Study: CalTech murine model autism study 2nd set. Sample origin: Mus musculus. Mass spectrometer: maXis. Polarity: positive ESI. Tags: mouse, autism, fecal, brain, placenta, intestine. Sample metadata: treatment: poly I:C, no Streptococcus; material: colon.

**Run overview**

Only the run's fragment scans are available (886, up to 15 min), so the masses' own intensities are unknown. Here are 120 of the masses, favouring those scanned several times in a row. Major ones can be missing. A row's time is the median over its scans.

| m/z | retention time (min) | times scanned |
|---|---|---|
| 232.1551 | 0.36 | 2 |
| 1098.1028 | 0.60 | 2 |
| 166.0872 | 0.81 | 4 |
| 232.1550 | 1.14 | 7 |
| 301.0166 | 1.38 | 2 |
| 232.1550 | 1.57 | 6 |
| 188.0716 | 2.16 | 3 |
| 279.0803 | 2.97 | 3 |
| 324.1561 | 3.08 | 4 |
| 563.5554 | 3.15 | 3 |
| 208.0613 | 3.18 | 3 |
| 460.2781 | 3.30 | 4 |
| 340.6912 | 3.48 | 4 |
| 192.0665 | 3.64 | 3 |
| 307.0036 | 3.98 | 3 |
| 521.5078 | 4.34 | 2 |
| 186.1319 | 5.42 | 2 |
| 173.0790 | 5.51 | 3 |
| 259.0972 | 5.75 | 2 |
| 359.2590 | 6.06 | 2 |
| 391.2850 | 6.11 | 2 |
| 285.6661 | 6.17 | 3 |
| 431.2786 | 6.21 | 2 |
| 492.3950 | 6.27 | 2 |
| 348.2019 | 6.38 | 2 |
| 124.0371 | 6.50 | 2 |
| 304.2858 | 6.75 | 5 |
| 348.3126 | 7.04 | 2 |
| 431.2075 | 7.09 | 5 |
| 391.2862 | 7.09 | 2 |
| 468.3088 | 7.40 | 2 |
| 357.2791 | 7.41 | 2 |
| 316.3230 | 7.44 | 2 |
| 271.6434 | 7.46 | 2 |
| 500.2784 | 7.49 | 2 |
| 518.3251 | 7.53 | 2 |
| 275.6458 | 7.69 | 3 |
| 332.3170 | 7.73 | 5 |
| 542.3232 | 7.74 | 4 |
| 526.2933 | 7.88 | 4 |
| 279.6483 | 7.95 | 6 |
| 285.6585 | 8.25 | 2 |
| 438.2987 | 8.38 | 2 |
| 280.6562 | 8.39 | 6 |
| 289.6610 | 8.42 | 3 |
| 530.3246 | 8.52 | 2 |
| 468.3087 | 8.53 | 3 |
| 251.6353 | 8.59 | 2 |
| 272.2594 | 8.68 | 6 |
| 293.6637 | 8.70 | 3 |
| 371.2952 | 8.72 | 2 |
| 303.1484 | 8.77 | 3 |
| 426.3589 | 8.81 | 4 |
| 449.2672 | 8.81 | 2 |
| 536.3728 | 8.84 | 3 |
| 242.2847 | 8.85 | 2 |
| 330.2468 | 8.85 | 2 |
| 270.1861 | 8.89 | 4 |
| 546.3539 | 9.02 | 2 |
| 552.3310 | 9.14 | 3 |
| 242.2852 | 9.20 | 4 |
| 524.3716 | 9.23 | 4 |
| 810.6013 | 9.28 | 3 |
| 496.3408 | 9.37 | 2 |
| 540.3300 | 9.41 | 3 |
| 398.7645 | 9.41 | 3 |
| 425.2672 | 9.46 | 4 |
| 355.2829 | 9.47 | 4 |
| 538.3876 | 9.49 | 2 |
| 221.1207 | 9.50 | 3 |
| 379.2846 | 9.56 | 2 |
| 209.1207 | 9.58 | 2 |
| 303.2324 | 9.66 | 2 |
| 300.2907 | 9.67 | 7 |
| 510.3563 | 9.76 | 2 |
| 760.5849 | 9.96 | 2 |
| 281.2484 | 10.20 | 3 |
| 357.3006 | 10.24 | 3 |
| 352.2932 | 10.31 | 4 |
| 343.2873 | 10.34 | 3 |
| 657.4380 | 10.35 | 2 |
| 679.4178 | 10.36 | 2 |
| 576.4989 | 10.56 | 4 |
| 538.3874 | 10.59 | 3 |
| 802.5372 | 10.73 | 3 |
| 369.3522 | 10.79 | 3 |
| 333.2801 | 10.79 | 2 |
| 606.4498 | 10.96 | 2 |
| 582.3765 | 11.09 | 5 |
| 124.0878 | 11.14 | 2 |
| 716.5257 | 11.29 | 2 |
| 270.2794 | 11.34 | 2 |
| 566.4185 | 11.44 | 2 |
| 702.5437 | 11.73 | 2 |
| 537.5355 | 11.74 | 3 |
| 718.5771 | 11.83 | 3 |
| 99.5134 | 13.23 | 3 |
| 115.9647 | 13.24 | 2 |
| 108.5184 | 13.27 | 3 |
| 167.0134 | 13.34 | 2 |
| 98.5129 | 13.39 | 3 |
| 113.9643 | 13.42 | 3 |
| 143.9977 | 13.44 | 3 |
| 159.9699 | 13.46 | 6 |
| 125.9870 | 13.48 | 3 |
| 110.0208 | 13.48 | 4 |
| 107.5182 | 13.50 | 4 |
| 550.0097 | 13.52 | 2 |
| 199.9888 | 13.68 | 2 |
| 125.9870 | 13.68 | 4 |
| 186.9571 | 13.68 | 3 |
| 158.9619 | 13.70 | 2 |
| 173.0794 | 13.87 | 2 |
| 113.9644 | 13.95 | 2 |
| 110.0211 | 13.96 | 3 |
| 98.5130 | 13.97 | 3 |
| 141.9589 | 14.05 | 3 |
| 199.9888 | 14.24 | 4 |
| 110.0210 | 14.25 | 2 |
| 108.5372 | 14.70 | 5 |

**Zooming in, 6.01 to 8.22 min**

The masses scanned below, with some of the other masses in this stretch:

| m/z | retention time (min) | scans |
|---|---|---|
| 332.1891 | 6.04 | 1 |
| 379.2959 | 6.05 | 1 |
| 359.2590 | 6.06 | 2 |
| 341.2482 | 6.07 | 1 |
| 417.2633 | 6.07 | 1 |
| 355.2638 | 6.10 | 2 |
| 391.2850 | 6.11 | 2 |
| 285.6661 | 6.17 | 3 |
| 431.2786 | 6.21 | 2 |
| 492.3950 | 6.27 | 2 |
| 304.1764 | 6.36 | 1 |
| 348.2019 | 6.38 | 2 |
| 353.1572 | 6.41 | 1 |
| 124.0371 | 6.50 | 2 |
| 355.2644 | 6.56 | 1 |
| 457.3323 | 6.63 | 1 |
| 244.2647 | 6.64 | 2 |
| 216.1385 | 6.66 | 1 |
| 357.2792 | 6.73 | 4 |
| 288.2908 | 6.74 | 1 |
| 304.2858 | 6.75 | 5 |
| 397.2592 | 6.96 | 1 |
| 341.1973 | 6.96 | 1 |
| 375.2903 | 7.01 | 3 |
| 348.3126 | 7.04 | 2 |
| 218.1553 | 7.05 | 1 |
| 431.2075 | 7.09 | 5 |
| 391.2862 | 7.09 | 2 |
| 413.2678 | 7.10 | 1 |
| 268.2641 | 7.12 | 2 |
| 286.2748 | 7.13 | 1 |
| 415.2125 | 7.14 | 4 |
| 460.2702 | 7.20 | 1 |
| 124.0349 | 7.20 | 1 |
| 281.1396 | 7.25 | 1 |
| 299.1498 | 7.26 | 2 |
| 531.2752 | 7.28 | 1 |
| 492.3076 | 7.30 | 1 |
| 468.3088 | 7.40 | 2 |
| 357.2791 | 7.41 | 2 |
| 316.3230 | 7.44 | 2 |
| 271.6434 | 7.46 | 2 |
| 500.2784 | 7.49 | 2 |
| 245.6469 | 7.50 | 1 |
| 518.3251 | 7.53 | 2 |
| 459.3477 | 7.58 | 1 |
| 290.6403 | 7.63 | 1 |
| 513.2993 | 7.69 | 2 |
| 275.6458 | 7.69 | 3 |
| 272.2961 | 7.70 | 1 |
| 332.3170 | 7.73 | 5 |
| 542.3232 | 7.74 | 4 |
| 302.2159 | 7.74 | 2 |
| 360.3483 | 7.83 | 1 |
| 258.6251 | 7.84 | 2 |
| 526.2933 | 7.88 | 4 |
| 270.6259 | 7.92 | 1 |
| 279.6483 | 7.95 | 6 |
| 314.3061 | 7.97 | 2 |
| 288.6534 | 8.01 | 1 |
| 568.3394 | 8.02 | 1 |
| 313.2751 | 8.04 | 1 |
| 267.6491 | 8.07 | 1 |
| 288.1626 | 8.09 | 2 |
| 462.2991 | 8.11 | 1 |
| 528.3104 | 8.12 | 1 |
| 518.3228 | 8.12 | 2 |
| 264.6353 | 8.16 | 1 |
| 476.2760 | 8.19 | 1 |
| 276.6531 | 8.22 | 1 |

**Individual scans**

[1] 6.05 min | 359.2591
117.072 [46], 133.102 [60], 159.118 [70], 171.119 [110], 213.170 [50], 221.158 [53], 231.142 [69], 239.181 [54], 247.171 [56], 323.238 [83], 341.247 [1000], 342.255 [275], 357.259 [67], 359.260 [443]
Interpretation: The ion is C23H35O3+.

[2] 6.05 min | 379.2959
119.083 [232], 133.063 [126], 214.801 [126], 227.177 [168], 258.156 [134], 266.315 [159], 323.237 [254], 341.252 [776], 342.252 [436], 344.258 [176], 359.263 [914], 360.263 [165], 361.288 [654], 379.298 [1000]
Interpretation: Tentative composition C22H39N2O3+. This scan alone may not settle the call. Some main peaks are unassigned, so the spectrum may be mixed.

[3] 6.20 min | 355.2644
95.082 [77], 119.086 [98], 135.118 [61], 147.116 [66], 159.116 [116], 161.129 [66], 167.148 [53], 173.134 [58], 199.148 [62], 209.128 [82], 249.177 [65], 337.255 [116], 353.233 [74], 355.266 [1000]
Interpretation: Tentative composition C24H35O2+. May be an in-source fragment.

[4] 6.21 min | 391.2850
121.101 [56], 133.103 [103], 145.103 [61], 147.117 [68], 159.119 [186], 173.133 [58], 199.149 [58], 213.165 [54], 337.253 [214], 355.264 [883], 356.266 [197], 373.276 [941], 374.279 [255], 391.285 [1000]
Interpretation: The ion is C24H39O4+. Likely class: Steroids and steroid derivatives.
Ranked candidates:
3beta-Hydroxy-11-oxo-5beta-cholan-24-oic Acid, CC(CCC(=O)O)C1CCC2C3CCC4CC(O)CCC4(C)C3C(=O)CC12C as [M+H]+, p=6%
cholic acid, CC(CCC(=O)O)C1CCC2C3C(O)CC4CC(O)CCC4(C)C3CC(O)C12C as [M+H-H2O]+, p=4%
3a,7k-chenodeoxy-cholic-acid, CC(CCC(=O)O)C1CCC2C3C(=O)CC4CC(O)CCC4(C)C3CCC12C as [M+H]+, p=4%
none of these, p=86%
Peak formulas, by exact mass:
133.103: C10H13+
147.117: C11H15+
173.133: C13H17+
199.149: C15H19+
213.165: C16H21+
337.253: C24H33O+
355.264: C24H35O2+
373.276: C24H37O3+
391.285: precursor

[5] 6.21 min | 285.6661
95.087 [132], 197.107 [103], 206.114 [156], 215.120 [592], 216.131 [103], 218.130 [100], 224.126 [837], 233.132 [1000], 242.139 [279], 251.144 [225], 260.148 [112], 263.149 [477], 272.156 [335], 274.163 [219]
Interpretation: Unknown.

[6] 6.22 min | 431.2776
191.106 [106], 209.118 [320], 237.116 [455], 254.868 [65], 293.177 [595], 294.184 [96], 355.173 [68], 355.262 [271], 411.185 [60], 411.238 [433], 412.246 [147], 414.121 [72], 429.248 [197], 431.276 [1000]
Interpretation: No confident match or formula.

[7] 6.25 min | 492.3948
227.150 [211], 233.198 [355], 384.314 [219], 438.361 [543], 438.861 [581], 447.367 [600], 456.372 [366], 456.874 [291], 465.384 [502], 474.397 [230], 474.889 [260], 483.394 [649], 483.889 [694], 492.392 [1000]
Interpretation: Neutral losses: HCN to 465.384.

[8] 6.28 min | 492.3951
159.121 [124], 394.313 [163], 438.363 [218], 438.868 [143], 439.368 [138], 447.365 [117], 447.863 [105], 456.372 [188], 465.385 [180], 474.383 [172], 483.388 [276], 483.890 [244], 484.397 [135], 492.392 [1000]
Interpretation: Neutral losses: HCN to 465.385, 3 H2O to 438.363.

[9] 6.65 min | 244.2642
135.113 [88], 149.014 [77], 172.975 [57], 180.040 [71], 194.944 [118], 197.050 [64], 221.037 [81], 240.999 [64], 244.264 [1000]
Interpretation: Tentative composition C15H34NO+.

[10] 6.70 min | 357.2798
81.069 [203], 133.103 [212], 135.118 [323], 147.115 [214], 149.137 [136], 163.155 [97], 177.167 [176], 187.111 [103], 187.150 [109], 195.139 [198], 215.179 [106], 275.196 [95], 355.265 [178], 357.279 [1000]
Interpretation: Tentative composition C24H37O2+.

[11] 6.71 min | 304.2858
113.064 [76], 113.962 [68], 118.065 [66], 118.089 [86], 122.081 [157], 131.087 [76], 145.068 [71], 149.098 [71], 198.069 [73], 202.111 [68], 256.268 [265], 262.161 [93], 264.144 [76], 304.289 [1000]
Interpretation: Fragments with one fitting formula: 122.081 C4H12NO3+.

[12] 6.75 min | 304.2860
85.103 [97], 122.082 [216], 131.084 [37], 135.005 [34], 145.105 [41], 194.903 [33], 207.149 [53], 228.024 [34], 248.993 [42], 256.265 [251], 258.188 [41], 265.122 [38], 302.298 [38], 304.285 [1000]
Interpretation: Tentative composition C17H38NO3+. This scan alone may not settle the call.

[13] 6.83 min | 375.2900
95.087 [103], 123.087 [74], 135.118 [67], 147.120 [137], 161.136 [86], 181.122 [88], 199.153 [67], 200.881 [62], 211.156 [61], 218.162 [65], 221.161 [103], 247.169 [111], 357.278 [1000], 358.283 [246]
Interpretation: The ion is C24H39O3+.

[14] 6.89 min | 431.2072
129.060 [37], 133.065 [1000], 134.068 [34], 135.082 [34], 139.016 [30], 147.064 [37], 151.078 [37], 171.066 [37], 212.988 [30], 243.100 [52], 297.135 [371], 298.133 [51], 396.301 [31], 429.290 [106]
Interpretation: Tentative composition C24H31O7+. This scan alone may not settle the call.
Peak formulas, by exact mass:
133.065: C9H9O+
297.135: C15H21O6+

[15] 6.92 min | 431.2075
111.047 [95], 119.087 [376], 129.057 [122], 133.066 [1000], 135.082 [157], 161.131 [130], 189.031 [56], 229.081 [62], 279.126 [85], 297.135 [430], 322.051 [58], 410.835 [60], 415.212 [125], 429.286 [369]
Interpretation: Tentative composition C24H31O7+.
Peak formulas, by exact mass:
133.066: C9H9O+
297.135: C15H21O6+

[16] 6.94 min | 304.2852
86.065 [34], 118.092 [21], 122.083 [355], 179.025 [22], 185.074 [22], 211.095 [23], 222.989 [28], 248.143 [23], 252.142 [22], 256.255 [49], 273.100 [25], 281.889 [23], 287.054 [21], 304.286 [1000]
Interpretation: Tentative composition C17H38NO3+. This scan alone may not settle the call.

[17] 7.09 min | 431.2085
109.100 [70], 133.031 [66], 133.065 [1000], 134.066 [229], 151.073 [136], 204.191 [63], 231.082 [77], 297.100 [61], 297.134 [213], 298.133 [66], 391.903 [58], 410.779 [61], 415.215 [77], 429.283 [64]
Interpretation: Tentative composition C25H27N4O3+.
Peak formulas, by exact mass:
133.065: C9H9O+
231.082: C17H11O+
297.100: C15H13N4O3+

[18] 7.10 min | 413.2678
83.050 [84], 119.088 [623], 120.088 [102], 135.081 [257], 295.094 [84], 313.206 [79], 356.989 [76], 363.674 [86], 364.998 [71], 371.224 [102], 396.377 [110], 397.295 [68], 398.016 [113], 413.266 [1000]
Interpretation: Tentative composition C24H38NaO4+. Another ion of the same compound would help confirm this.

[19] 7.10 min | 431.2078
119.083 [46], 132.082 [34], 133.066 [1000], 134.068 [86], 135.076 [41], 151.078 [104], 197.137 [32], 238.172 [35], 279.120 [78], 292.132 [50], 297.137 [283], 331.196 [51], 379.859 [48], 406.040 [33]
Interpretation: Tentative composition C24H31O7+. This scan alone may not settle the call.
Peak formulas, by exact mass:
133.066: C9H9O+

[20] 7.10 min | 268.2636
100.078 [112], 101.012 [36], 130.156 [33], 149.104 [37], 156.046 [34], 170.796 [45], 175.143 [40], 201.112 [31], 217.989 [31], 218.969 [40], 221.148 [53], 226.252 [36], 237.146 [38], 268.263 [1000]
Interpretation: Tentative composition C17H34NO+. Another ion of the same compound would help confirm this.

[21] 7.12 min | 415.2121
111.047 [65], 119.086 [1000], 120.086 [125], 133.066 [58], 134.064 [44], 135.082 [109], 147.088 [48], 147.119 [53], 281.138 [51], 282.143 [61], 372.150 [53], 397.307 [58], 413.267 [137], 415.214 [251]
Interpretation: C24H31O6+; most likely C24H30O6 as [M+H]+. No structure assigned.
Peak formulas, by exact mass:
119.086: C9H11+
133.066: C9H9O+
135.082: C9H11O+
415.214: precursor

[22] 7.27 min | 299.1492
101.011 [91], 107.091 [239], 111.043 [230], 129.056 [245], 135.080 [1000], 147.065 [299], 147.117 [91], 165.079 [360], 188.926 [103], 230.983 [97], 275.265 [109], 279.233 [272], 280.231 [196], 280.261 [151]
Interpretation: Tentative composition C15H23O6+.

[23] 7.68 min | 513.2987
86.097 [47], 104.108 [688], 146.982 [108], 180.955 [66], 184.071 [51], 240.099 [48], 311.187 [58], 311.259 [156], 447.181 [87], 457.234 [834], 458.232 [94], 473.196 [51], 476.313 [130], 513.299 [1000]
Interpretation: Fragments with one fitting formula: 104.108 C5H14NO+, 86.097 C5H12N+. Commonly read as 104.108 (choline), though other structures fit.

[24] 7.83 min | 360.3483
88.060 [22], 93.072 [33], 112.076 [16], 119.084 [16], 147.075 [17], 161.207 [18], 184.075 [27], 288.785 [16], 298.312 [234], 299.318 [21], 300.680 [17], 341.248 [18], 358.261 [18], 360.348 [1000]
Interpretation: Tentative composition C21H46NO3+.
Peak formulas, by exact mass:
112.076: C6H10NO+
298.312: C19H40NO+
360.348: precursor

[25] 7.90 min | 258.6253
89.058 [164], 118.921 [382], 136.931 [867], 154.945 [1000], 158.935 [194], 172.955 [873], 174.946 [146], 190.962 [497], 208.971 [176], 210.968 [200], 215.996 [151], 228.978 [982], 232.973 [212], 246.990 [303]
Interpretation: Reads as inorganic or metal-containing ion.

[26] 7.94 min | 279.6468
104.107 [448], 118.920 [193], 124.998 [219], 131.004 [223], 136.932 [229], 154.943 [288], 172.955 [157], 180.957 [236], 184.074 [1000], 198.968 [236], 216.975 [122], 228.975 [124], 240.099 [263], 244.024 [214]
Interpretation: Unknown.

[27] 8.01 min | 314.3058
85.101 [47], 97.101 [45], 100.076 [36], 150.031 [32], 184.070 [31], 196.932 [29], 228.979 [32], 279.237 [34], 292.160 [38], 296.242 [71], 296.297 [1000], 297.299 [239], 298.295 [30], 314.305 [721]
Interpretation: C19H40NO2+; most likely C19H39NO2 as [M+H]+. No structure assigned. This scan alone may not settle the call.
Peak formulas, by exact mass:
85.101: C6H13+
97.101: C7H13+
296.297: C19H38NO+
314.305: precursor

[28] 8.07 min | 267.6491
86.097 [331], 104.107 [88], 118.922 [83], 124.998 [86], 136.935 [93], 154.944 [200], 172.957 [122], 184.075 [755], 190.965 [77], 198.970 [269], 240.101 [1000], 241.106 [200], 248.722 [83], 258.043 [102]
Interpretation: Unassigned.

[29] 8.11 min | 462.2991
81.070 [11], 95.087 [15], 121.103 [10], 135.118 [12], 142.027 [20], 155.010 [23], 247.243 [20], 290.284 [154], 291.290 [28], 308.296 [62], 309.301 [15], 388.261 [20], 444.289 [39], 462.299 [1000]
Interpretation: Probably LPE O-18:3, C23H44NO6P, as [M+H]+.
Peak formulas, by exact mass:
81.070: C6H9+
95.087: C7H11+
135.118: C10H15+
142.027: C2H9NO4P+
155.010: C3H8O5P+
247.243: C18H31+
290.284: C20H36N+
308.296: C20H38NO+
444.289: C23H43NO5P+
462.299: precursor

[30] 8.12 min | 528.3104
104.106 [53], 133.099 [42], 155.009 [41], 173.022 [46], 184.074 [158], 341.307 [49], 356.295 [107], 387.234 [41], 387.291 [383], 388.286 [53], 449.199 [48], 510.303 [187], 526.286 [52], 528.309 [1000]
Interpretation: Tentative composition C27H47NO7P+. Likely class: Glycerophospholipids.
Peak formulas, by exact mass:
173.022: C3H10O6P+
184.074: C5H15NO4P+
341.307: C21H41O3+
356.295: C24H38NO+
387.291: C25H39O3+
388.286: C24H38NO3+
528.309: precursor

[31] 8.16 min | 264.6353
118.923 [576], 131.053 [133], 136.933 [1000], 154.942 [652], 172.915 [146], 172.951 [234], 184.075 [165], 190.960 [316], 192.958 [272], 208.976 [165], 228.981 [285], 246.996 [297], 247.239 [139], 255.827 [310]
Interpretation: Reads as inorganic or metal-containing ion.

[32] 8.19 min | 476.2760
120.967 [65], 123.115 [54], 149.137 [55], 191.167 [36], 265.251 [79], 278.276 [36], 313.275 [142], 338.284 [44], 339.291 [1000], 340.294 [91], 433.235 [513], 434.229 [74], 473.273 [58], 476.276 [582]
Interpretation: The ion is C21H44NNaO7P+.

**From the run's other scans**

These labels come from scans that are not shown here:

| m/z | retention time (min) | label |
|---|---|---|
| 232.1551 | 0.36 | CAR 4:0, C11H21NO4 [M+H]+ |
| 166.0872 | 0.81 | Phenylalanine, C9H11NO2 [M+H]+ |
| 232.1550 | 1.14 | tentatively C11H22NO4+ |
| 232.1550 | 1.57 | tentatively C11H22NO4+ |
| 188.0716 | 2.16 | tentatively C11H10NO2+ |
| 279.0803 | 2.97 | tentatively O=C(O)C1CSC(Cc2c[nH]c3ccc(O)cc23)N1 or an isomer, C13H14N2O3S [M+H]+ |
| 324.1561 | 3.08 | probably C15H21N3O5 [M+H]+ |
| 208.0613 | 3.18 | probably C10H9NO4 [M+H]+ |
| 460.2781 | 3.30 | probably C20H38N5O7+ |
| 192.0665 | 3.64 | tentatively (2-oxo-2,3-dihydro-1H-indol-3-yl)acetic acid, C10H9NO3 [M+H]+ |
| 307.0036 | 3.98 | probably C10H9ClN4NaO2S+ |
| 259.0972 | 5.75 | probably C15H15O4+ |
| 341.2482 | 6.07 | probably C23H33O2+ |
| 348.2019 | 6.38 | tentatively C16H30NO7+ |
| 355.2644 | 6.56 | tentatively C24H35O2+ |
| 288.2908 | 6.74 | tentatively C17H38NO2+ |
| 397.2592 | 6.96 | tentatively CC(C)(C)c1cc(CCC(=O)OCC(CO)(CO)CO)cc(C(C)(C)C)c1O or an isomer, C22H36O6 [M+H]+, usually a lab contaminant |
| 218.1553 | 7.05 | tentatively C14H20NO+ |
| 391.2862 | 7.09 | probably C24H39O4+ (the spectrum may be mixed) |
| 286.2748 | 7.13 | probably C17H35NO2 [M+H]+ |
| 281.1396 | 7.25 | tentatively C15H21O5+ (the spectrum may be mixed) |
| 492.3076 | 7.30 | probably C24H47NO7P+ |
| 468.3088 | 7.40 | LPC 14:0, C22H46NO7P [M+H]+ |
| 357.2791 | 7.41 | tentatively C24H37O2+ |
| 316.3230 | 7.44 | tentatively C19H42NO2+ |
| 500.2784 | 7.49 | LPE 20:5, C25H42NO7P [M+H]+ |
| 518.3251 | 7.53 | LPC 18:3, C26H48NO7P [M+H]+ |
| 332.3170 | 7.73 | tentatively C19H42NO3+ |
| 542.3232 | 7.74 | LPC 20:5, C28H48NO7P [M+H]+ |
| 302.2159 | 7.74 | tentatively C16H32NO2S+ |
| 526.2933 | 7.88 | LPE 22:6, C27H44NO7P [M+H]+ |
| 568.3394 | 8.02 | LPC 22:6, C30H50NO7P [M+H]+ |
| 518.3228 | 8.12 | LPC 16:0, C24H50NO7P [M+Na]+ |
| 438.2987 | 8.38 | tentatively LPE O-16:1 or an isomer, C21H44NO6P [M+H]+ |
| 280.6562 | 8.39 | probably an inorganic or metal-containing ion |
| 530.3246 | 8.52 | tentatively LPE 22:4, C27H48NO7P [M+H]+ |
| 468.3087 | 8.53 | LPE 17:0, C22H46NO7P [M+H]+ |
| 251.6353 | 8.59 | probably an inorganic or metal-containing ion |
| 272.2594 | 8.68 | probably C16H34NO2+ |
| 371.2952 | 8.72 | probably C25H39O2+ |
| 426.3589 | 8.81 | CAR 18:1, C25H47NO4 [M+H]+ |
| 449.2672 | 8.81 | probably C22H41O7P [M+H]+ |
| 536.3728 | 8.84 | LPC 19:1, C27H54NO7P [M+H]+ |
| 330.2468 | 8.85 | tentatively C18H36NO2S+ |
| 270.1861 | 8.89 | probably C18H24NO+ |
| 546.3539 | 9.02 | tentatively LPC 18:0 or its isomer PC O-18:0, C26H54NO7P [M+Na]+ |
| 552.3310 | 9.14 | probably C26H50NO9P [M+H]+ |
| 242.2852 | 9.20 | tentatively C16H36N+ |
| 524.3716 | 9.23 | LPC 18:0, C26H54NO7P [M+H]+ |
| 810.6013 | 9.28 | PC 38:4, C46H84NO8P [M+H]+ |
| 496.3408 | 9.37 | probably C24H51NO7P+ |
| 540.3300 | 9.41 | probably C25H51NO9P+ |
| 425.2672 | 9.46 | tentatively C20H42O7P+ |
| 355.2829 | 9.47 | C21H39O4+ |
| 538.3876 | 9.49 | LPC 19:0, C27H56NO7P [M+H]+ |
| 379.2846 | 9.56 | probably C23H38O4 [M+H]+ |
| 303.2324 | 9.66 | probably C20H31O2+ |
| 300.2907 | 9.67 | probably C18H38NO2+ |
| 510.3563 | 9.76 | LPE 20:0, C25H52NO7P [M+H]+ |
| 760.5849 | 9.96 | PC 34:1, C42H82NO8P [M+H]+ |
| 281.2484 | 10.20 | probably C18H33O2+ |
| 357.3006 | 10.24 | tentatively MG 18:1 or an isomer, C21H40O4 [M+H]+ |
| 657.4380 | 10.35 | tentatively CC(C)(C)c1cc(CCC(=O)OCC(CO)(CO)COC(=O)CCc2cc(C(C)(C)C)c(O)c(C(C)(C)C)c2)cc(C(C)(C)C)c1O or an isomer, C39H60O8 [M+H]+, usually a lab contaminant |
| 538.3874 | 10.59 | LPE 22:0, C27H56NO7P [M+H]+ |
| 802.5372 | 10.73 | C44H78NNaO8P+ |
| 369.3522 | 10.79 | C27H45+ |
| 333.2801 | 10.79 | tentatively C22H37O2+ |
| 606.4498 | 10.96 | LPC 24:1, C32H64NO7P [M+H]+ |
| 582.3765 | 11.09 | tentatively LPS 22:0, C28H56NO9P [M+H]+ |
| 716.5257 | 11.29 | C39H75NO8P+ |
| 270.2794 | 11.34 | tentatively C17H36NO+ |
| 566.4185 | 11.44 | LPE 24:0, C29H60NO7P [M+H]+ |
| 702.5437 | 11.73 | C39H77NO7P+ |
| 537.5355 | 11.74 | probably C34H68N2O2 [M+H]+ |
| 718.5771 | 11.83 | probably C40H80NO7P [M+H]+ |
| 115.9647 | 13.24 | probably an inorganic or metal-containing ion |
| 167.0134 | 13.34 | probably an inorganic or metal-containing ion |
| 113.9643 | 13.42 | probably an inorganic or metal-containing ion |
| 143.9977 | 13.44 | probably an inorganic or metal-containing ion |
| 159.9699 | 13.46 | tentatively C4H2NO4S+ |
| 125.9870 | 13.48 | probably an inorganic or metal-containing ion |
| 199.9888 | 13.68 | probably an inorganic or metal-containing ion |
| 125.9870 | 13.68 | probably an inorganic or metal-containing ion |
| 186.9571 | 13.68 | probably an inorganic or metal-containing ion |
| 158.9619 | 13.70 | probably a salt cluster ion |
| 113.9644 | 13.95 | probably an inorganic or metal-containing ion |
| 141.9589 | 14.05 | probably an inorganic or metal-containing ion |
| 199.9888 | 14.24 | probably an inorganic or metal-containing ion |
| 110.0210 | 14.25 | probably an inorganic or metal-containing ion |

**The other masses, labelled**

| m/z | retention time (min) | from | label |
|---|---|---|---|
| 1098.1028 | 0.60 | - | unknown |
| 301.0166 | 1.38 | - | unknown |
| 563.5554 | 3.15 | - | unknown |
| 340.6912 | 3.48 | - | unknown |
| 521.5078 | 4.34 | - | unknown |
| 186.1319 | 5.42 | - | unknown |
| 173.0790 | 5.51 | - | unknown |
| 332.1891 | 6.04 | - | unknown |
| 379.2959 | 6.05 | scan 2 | tentatively C22H39N2O3+ (the spectrum may be mixed) |
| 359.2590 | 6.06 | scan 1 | probably C23H35O3+ |
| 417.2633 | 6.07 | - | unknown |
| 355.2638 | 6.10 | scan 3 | tentatively C24H35O2+ |
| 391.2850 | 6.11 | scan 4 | C24H39O4+ |
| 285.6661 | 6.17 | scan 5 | unknown |
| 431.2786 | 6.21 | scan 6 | unknown |
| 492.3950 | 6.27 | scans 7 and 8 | unknown |
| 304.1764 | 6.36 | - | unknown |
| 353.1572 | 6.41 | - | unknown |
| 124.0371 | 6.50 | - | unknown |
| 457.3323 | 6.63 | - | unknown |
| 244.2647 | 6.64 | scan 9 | tentatively C15H34NO+ |
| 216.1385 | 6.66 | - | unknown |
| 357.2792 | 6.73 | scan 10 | tentatively C24H37O2+ |
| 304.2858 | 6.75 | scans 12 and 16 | tentatively C17H38NO3+ |
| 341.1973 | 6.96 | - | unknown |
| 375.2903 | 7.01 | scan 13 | probably C24H39O3+ |
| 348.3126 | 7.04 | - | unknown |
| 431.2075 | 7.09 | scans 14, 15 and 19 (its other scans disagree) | tentatively C24H31O7+ |
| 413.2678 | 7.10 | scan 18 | tentatively C24H38NaO4+ |
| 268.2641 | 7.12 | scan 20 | tentatively C17H34NO+ |
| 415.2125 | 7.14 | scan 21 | probably C24H30O6 [M+H]+ |
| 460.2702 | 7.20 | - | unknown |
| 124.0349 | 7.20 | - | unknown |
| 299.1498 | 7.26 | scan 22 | tentatively C15H23O6+ |
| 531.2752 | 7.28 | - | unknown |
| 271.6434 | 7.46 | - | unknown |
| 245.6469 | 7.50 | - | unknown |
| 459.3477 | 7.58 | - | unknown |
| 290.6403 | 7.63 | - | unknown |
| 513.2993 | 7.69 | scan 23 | unknown |
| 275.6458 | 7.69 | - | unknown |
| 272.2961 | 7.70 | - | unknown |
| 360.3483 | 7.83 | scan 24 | tentatively C21H46NO3+ |
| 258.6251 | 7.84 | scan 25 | probably an inorganic or metal-containing ion |
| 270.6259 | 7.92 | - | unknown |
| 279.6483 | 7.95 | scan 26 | unknown |
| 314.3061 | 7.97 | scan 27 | probably C19H39NO2 [M+H]+ |
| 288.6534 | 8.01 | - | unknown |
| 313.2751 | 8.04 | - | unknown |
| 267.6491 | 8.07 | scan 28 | unknown |
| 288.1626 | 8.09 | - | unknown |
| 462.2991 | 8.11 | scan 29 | likely LPE O-18:3, C23H44NO6P [M+H]+ |
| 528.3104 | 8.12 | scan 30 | tentatively C27H47NO7P+ |
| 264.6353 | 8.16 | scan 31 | probably an inorganic or metal-containing ion |
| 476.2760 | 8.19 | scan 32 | probably C21H44NNaO7P+ |
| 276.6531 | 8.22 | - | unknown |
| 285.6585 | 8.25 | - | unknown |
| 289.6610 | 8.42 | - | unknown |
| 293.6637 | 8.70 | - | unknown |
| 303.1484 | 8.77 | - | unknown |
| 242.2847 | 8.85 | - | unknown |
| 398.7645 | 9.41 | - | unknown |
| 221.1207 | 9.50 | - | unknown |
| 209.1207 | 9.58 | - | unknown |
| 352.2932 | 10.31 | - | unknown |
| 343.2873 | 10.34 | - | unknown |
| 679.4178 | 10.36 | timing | probably [M+Na]+ of the molecule that gives 657.4380 (C39H60O8), usually a lab contaminant |
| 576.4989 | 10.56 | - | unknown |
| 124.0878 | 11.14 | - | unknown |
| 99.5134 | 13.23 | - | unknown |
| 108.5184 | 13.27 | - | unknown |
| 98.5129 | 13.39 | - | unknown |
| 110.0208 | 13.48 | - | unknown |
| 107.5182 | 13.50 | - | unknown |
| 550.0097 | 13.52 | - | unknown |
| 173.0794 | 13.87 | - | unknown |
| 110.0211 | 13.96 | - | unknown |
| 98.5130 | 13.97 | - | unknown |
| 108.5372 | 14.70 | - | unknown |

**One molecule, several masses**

- At 10.35 min, 2 masses probably come from one molecule, tentatively CC(C)(C)c1cc(CCC(=O)OCC(CO)(CO)COC(=O)CCc2cc(C(C)(C)C)c(O)c(C(C)(C)C)c2)cc(C(C)(C)C)c1O or an isomer (C39H60O8), usually a lab contaminant: 657.4380 [M+H]+ and 679.4178 [M+Na]+.